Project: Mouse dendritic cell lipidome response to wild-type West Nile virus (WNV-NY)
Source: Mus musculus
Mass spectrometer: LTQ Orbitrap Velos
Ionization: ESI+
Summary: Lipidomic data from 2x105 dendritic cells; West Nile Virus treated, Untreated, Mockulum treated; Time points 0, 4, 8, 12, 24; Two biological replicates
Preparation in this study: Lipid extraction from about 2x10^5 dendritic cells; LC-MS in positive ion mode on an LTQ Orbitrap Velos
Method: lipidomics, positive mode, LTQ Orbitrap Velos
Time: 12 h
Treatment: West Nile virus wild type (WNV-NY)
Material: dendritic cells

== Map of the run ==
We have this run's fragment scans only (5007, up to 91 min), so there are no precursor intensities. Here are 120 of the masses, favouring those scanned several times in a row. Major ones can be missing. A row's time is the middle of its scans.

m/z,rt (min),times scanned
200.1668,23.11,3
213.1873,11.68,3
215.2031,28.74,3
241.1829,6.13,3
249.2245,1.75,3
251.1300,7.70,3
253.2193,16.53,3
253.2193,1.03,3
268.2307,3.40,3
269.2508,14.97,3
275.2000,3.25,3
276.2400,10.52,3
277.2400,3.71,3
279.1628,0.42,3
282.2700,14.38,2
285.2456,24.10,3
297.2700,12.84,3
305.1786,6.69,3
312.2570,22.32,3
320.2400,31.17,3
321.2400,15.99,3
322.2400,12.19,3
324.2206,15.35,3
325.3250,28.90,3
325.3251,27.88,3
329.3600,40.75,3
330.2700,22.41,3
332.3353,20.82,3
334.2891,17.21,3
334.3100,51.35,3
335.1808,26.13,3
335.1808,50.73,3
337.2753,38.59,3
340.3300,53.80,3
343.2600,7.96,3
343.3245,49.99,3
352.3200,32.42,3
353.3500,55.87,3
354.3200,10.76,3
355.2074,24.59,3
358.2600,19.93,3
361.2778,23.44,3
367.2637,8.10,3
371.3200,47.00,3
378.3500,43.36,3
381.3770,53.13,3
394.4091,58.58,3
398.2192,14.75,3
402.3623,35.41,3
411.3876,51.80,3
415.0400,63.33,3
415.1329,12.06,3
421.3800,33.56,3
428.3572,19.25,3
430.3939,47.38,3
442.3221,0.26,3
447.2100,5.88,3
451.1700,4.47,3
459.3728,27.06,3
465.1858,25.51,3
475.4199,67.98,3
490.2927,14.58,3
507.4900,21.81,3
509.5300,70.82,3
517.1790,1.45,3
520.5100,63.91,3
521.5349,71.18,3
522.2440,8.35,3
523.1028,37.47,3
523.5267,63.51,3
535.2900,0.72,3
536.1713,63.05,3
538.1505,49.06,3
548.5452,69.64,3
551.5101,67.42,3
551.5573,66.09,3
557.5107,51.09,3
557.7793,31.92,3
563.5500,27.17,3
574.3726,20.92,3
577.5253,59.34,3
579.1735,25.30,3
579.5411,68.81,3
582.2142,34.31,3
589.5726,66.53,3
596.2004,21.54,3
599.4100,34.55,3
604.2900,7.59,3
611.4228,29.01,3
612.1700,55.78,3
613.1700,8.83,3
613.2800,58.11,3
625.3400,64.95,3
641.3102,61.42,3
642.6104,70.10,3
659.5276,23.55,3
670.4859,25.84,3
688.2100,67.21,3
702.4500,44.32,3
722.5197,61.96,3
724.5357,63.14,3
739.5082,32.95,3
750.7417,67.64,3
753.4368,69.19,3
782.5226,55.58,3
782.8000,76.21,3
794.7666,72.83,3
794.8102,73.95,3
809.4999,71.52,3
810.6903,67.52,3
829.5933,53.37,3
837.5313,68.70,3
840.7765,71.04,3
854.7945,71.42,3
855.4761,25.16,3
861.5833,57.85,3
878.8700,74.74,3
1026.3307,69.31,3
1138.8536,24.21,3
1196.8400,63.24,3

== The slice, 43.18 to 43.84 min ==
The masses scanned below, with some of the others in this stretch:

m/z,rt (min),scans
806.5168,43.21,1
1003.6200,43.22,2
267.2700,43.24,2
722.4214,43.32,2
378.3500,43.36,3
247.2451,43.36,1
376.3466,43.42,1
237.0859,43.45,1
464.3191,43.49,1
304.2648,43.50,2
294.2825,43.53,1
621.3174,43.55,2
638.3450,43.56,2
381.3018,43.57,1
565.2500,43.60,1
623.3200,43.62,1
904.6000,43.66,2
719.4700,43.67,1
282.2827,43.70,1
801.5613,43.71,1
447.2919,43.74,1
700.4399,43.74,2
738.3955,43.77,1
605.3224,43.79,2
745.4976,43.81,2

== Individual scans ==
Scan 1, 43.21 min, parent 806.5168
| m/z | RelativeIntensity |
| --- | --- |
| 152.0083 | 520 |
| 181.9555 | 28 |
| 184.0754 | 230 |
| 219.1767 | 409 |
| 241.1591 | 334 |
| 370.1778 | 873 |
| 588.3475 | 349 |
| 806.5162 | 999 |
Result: Tentatively CC(C)Cc1cc(Cn2c(=O)n(Cc3cc(CC(C)C)c(O)c(C(C)(C)C)c3)c(=O)n(Cc3cc(CC(C)C)c(O)c(C(C)(C)C)c3)c2=O)cc(C(C)(C)C)c1O or a related isomer (C48H69N3O6, [M+Na]+). Likely class: Benzene and substituted derivatives.
Peaks: m/z 152.0083 C3H3N3NaO3+ | m/z 806.5162 C48H69N3NaO6+ (precursor)

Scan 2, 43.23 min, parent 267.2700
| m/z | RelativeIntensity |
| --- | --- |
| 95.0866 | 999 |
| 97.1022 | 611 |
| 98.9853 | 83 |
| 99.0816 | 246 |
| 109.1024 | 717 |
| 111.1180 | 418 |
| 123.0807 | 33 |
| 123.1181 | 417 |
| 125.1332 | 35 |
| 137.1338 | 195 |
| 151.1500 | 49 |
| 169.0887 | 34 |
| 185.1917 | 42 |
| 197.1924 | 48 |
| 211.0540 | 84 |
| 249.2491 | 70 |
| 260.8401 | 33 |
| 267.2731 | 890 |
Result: Composition C18H35O+; not identified further.
Peaks: m/z 95.0866 C7H11+ (loss of C11H24O) | m/z 97.1022 C7H13+ (loss of C11H22O) | m/z 99.0816 C6H11O+ (loss of C12H24) | m/z 109.1024 C8H13+ (loss of C10H22O) | m/z 111.1180 C8H15+ (loss of C10H20O) | m/z 123.1181 C9H15+ (loss of C9H20O) | m/z 137.1338 C10H17+ (loss of C8H18O) | m/z 151.1500 C11H19+ (loss of C7H16O) | m/z 185.1917 C12H25O+ (loss of C6H10) | m/z 197.1924 C13H25O+ (loss of C5H10) | m/z 267.2731 C18H35O+ (precursor)

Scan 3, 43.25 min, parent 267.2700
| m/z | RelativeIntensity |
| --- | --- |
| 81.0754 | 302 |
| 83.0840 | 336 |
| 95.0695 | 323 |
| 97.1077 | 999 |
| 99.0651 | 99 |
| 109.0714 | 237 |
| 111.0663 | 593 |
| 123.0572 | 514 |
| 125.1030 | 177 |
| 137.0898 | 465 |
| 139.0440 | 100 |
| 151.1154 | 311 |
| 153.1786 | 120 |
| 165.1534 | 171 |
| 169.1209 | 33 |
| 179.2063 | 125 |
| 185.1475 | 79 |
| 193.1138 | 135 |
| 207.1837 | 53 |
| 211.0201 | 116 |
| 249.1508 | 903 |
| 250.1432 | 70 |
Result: Composition C18H35O+; not identified further. A better scan would help confirm this. Some main peaks are unassigned, so the spectrum may be mixed.

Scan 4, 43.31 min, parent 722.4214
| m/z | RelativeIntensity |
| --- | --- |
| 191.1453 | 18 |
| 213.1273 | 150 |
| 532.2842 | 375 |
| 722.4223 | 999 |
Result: Likely formula C42H57N3O6 ([M+Na]+, ion C42H57N3NaO6+). Likely class: Benzene and substituted derivatives.
Peaks: m/z 191.1453 C13H19O+ | m/z 722.4223 C42H57N3NaO6+ (precursor)

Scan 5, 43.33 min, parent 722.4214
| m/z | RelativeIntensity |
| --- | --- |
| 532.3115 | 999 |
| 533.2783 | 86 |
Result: [M+Na]+ of C42H57N3O6; best candidate, uncertain: Antioxidant TH-1790, Cc1cc(C(C)(C)C)c(O)c(C)c1Cn1c(=O)n(Cc2c(C)cc(C(C)(C)C)c(O)c2C)c(=O)n(Cc2c(C)cc(C(C)(C)C)c(O)c2C)c1=O. Likely class: Benzene and substituted derivatives. A better scan would help confirm this.
Possible structures for C42H57N3O6 [M+Na]+ (probability): Antioxidant TH-1790, Cc1cc(C(C)(C)C)c(O)c(C)c1Cn1c(=O)n(Cc2c(C)cc(C(C)(C)C)c(O)c2C)c(=O)n(Cc2c(C)cc(C(C)(C)C)c(O)c2C)c1=O 53% | CCc1cc(Cn2c(=O)n(Cc3cc(CC)c(O)c(C(C)(C)C)c3)c(=O)n(Cc3cc(CC)c(O)c(C(C)(C)C)c3)c2=O)cc(C(C)(C)C)c1O 3% | CC(C)c1cc(Cn2c(=O)n(Cc3cc(C(C)C)c(O)c(C(C)C)c3)c(=O)n(Cc3cc(C(C)C)c(O)c(C(C)C)c3)c2=O)cc(C(C)C)c1O 3% | other 41%

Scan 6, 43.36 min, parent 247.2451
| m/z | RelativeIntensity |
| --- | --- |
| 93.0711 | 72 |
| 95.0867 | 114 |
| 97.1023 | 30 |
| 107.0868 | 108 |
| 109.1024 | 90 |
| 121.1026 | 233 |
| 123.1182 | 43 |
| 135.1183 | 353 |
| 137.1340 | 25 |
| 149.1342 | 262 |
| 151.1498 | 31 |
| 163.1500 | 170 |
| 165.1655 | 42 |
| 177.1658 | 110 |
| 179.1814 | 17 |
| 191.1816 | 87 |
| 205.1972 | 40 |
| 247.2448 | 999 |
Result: Composition C18H31+; not identified further.
Peaks: m/z 93.0711 C7H9+ (loss of C11H22) | m/z 95.0867 C7H11+ (loss of C11H20) | m/z 97.1023 C7H13+ (loss of C11H18) | m/z 107.0868 C8H11+ (loss of C10H20) | m/z 109.1024 C8H13+ (loss of C10H18) | m/z 121.1026 C9H13+ (loss of C9H18) | m/z 123.1182 C9H15+ (loss of C9H16) | m/z 135.1183 C10H15+ (loss of C8H16) | m/z 137.1340 C10H17+ (loss of C8H14) | m/z 149.1342 C11H17+ (loss of C7H14) | m/z 151.1498 C11H19+ (loss of C7H12) | m/z 163.1500 C12H19+ (loss of C6H12) | m/z 165.1655 C12H21+ (loss of C6H10) | m/z 177.1658 C13H21+ (loss of C5H10) | m/z 179.1814 C13H23+ (loss of C5H8) | m/z 191.1816 C14H23+ (loss of C4H8) | m/z 205.1972 C15H25+ (loss of C3H6) | m/z 247.2448 C18H31+ (precursor)

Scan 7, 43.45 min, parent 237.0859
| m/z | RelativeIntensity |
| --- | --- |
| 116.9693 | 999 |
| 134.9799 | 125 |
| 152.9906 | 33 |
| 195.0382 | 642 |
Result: Probably not a sample metabolite as such: calcium adduct ion, CaC8H21O3S+.

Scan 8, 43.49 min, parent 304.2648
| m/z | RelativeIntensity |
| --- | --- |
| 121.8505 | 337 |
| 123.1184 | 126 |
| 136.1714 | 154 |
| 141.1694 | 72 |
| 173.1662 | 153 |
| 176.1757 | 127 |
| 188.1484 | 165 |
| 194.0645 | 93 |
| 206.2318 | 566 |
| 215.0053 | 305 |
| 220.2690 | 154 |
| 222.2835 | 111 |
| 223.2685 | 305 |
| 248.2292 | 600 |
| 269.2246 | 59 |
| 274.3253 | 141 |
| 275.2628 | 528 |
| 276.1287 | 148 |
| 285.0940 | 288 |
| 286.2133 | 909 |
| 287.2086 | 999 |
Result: Composition C18H35NNaO+; not identified further. Another ion of the same compound would help confirm this.

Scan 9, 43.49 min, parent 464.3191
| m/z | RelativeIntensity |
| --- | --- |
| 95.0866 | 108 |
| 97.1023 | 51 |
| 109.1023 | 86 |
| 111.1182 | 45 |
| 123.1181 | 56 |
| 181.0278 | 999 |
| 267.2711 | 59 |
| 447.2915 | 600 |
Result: Best ion formula, uncertain: C23H47NO6P+.
Peaks: m/z 95.0866 C7H11+ | m/z 97.1023 C7H13+ | m/z 109.1023 C8H13+ | m/z 111.1182 C8H15+ | m/z 123.1181 C9H15+ | m/z 181.0278 C5H10O5P+ | m/z 267.2711 C18H35O+ (loss of C5H12NO5P) | m/z 447.2915 C23H44O6P+ (loss of NH3)

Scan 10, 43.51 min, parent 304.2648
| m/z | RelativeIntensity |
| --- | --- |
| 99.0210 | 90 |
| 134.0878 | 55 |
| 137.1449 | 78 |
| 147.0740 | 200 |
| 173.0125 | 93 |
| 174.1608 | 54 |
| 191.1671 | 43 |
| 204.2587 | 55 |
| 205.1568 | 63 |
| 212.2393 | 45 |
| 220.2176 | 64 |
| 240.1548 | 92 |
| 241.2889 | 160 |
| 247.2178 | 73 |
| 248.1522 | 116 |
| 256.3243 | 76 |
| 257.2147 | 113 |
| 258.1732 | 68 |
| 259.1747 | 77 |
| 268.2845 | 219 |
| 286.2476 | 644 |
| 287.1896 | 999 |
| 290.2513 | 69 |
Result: Composition C18H35NNaO+; not identified further. Another ion of the same compound would help confirm this.

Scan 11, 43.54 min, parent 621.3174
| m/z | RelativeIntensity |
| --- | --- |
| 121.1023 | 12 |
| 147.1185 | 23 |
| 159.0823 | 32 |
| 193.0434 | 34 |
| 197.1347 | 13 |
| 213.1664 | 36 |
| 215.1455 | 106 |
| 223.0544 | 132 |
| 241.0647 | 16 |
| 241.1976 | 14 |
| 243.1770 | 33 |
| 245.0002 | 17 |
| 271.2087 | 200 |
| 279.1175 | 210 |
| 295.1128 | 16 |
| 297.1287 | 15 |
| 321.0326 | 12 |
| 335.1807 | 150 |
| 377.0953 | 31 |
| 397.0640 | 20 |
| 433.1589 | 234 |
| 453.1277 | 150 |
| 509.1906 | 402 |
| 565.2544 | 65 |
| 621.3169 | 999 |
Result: Likely formula C33H50O7P2 ([M+H]+, ion C33H51O7P2+).
Peaks: m/z 147.1185 C11H15+ | m/z 159.0823 C11H11O+ | m/z 213.1664 C16H21+ | m/z 215.1455 C15H19O+ | m/z 243.1770 C17H23O+ | m/z 271.2087 C19H27O+ | m/z 377.0953 C15H23O7P2+ | m/z 397.0640 C17H19O7P2+ | m/z 433.1589 C19H31O7P2+ (loss of C14H20) | m/z 453.1277 C21H27O7P2+ (loss of C12H24) | m/z 509.1906 C25H35O7P2+ (loss of C8H16) | m/z 565.2544 C29H43O7P2+ (loss of C4H8) | m/z 621.3169 C33H51O7P2+ (precursor)

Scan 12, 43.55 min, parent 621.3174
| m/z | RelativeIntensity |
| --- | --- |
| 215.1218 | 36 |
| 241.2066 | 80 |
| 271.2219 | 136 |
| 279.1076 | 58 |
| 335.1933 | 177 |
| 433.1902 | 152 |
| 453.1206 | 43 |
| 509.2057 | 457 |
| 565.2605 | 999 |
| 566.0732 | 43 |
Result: Likely formula C33H50O7P2 ([M+H]+, ion C33H51O7P2+). Likely class: Benzene and substituted derivatives. A better scan would help confirm this.
Peaks: m/z 433.1902 C20H35O6P2+ (loss of C13H16O) | m/z 565.2605 C29H43O7P2+ (loss of C4H8)
Possible structures for C33H50O7P2 [M+H]+ (probability): CC(C)(C)c1ccc(OP2OCC3(CO2)COP(=O)(Oc2ccc(C(C)(C)C)cc2C(C)(C)C)OC3)c(C(C)(C)C)c1 29% | CC(C)(C)c1ccc(OP2(=O)OCC3(CO2)COP(=O)(c2ccc(C(C)(C)C)cc2C(C)(C)C)OC3)c(C(C)(C)C)c1 (in silico) 3% | other 68%

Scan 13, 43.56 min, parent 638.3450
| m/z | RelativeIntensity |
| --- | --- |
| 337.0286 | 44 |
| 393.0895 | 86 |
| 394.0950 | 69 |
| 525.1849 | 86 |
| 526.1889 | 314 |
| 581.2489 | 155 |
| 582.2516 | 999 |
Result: Best ion formula, uncertain: C33H54NO7P2+. Another ion of the same compound would help confirm this. Some main peaks are unassigned, so the spectrum may be mixed.

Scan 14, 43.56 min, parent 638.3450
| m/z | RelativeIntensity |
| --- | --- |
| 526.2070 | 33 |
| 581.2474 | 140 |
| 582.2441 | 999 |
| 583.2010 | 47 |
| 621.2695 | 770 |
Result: Best ion formula, uncertain: C33H54NO7P2+. Another ion of the same compound would help confirm this. Some main peaks are unassigned, so the spectrum may be mixed.

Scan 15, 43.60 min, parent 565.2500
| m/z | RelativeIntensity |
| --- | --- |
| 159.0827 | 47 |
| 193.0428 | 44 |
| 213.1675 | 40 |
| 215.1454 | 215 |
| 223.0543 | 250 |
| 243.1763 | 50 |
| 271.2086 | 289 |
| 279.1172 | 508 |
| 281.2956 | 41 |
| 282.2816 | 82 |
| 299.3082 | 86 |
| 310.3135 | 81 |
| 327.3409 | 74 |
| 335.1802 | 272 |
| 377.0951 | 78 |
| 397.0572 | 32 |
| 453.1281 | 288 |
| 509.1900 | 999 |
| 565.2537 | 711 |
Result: Best ion formula, uncertain: C29H43O7P2+.
Peaks: m/z 159.0827 C11H11O+ | m/z 213.1675 C16H21+ | m/z 215.1454 C15H19O+ | m/z 243.1763 C17H23O+ | m/z 271.2086 C19H27O+ | m/z 377.0951 C15H23O7P2+ (loss of C14H20) | m/z 453.1281 C21H27O7P2+ (loss of C8H16) | m/z 509.1900 C25H35O7P2+ (loss of C4H8) | m/z 565.2537 C29H43O7P2+ (precursor)

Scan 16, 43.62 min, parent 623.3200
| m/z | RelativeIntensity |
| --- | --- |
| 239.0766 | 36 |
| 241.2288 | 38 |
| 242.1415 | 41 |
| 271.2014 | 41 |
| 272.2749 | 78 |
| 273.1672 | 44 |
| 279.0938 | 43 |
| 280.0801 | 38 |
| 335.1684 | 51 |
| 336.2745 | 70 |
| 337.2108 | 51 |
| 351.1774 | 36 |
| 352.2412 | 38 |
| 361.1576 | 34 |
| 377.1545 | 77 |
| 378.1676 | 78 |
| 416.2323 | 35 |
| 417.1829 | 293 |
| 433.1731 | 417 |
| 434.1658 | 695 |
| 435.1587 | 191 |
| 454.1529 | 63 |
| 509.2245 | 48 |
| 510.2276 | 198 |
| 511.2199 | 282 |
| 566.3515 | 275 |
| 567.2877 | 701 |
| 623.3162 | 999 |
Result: Best ion formula, uncertain: C33H51O7P2+. What was isolated is the M+2 isotope of that ion.

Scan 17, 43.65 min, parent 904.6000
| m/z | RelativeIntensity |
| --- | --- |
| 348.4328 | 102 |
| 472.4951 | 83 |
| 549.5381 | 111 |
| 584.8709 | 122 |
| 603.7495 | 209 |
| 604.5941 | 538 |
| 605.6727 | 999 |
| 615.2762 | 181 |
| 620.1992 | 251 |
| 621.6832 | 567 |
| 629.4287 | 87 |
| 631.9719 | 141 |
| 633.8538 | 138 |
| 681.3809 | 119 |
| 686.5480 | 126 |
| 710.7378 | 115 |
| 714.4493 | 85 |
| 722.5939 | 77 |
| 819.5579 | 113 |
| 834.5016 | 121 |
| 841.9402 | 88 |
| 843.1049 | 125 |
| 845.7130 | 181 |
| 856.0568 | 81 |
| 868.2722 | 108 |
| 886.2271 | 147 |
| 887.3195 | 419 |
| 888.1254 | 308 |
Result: Best ion formula, uncertain: C47H87NO13P+. Some main peaks are unassigned, so the spectrum may be mixed.

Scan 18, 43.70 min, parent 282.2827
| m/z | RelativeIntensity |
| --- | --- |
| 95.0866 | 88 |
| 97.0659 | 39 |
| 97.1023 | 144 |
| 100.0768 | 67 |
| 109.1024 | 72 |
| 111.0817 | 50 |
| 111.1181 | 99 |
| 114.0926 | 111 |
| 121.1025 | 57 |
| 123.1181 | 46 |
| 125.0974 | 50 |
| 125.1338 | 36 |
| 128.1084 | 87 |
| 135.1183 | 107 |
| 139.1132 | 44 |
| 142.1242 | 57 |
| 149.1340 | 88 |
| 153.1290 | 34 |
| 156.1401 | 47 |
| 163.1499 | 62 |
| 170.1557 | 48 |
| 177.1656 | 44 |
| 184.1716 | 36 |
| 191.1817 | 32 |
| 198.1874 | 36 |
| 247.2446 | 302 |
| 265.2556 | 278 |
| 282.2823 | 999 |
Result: A weak lead: FA 18:1 amide, C18H35NO, [M+H]+.
Peaks: m/z 95.0866 C7H11+ (loss of C11H25NO) | m/z 97.0659 C6H9O+ (loss of C12H27N) | m/z 97.1023 C7H13+ (loss of C11H23NO) | m/z 100.0768 C5H10NO+ (loss of C13H26) | m/z 109.1024 C8H13+ (loss of C10H23NO) | m/z 111.0817 C7H11O+ (loss of C11H25N) | m/z 111.1181 C8H15+ (loss of C10H21NO) | m/z 114.0926 C6H12NO+ (loss of C12H24) | m/z 121.1025 C9H13+ | m/z 123.1181 C9H15+ (loss of C9H21NO) | m/z 125.0974 C8H13O+ (loss of C10H23N) | m/z 125.1338 C9H17+ (loss of C9H19NO) | m/z 128.1084 C7H14NO+ (loss of C11H22) | m/z 135.1183 C10H15+ | m/z 139.1132 C9H15O+ (loss of C9H21N) | m/z 142.1242 C8H16NO+ (loss of C10H20) | m/z 149.1340 C11H17+ | m/z 153.1290 C10H17O+ (loss of C8H19N) | m/z 156.1401 C9H18NO+ (loss of C9H18) | m/z 170.1557 C10H20NO+ (loss of C8H16) | m/z 184.1716 C11H22NO+ (loss of C7H14) | m/z 198.1874 C12H24NO+ (loss of C6H12) | m/z 247.2446 C18H31+ (loss of H2O + NH3) | m/z 265.2556 C18H33O+ (loss of NH3) | m/z 282.2823 C18H36NO+ (precursor)

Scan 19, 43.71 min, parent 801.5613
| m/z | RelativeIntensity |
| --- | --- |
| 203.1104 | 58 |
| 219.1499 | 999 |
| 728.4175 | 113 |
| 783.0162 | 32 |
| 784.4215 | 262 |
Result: Best ion formula, uncertain: C48H73N4O6+. Another ion of the same compound would help confirm this.
Peaks: m/z 203.1104 C13H15O2+

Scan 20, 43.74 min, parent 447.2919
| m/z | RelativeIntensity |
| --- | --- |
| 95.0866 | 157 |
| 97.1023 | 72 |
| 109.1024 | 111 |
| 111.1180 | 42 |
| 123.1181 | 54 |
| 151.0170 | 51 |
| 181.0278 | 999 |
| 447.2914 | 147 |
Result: Likely formula C23H43O6P ([M+H]+, ion C23H44O6P+).
Peaks: m/z 95.0866 C7H11+ | m/z 97.1023 C7H13+ | m/z 109.1024 C8H13+ | m/z 111.1180 C8H15+ | m/z 123.1181 C9H15+ | m/z 151.0170 C4H8O4P+ | m/z 181.0278 C5H10O5P+ | m/z 447.2914 C23H44O6P+ (precursor)
Possible structures for C23H43O6P [M+H]+ (probability): CCCCCCCCCCCCCCCCCC(=O)OCC12COP(=O)(OC1)OC2 (in silico) 17% | other 83%

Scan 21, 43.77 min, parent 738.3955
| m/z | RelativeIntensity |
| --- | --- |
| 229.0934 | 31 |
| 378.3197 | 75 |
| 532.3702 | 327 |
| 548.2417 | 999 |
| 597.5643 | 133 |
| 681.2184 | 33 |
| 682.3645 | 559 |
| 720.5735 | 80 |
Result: Candidate ion formulas, none certain: C34H60NO16+ 0.17. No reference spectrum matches.

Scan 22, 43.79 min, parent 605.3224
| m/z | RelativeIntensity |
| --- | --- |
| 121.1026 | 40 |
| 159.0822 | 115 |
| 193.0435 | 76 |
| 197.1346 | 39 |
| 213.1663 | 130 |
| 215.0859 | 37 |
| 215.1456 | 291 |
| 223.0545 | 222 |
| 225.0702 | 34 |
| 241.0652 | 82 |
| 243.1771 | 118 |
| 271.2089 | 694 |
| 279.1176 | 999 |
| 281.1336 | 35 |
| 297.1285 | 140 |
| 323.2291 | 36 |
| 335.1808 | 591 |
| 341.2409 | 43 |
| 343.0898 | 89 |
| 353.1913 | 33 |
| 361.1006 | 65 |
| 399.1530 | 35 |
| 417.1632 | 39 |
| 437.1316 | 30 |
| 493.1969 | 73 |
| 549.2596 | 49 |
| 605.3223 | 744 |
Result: [M+H]+ of C33H50O6P2: Bis (2,4-di-tert-butylphenyl) pentaerythritol diphosphite, CC(C)(C)c1ccc(OP2OCC3(CO2)COP(Oc2ccc(C(C)(C)C)cc2C(C)(C)C)OC3)c(C(C)(C)C)c1, or an isomer much like it. Likely class: Benzene and substituted derivatives.
Peaks: m/z 121.1026 C9H13+ | m/z 159.0822 C11H11O+ | m/z 213.1663 C16H21+ | m/z 215.1456 C15H19O+ | m/z 243.1771 C17H23O+ | m/z 271.2089 C19H27O+ | m/z 343.0898 C15H21O5P2+ | m/z 361.1006 C15H23O6P2+ | m/z 493.1969 C25H35O6P2+ (loss of C8H16) | m/z 549.2596 C29H43O6P2+ (loss of C4H8) | m/z 605.3223 C33H51O6P2+ (precursor)
Possible structures for C33H50O6P2 [M+H]+ (probability): Bis (2,4-di-tert-butylphenyl) pentaerythritol diphosphite, CC(C)(C)c1ccc(OP2OCC3(CO2)COP(Oc2ccc(C(C)(C)C)cc2C(C)(C)C)OC3)c(C(C)(C)C)c1 41% | other 59%

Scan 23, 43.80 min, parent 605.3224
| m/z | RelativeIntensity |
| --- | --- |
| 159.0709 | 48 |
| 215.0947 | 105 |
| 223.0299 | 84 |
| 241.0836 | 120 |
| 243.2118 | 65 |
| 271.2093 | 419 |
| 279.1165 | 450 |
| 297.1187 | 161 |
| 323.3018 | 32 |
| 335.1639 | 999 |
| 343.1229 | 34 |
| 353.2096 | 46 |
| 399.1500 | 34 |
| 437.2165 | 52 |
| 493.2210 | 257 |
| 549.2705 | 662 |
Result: Composition C33H51O6P2+; not identified further. A better scan would help confirm this.

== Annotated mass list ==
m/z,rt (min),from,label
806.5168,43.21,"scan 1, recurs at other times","tentatively CC(C)Cc1cc(Cn2c(=O)n(Cc3cc(CC(C)C)c(O)c(C(C)(C)C)c3)c(=O)n(Cc3cc(CC(C)C)c(O)c(C(C)(C)C)c3)c2=O)cc(C(C)(C)C)c1O or an isomer, C48H69N3O6 [M+Na]+, usually a lab contaminant (perhaps background, or a peak's tail)"
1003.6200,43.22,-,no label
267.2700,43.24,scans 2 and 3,C18H35O+
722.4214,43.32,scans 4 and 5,"tentatively Antioxidant TH-1790, C42H57N3O6 [M+Na]+, usually a lab contaminant"
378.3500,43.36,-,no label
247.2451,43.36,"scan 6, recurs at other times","C18H31+ (perhaps background, or a peak's tail)"
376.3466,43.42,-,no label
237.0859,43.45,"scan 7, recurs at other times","probably a calcium adduct ion (perhaps background, or a peak's tail)"
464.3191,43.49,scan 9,tentatively C23H47NO6P+
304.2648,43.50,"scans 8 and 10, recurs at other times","probably C18H35NNaO+ (perhaps background, or a peak's tail)"
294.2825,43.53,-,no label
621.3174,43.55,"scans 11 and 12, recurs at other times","probably C33H50O7P2 [M+H]+ (perhaps background, or a peak's tail)"
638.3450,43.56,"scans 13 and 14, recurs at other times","tentatively C33H54NO7P2+ (the spectrum may be mixed) (perhaps background, or a peak's tail)"
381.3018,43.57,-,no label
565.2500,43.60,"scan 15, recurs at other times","tentatively C29H43O7P2+ (perhaps background, or a peak's tail)"
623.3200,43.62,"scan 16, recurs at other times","perhaps an isotope peak of C33H51O7P2+ (perhaps background, or a peak's tail)"
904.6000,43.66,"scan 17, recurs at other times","tentatively C47H87NO13P+ (the spectrum may be mixed) (perhaps background, or a peak's tail)"
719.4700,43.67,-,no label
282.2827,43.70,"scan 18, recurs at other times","tentatively FA 18:1 amide, C18H35NO [M+H]+, usually a lab contaminant (perhaps background, or a peak's tail)"
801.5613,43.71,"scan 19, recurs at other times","tentatively C48H73N4O6+ (perhaps background, or a peak's tail)"
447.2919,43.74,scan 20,probably C23H43O6P [M+H]+
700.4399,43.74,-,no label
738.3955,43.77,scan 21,no label
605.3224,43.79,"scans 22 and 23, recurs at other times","Bis (2,4-di-tert-butylphenyl) pentaerythritol diphosphite or an isomer, C33H50O6P2 [M+H]+, usually a lab contaminant (perhaps background, or a peak's tail)"
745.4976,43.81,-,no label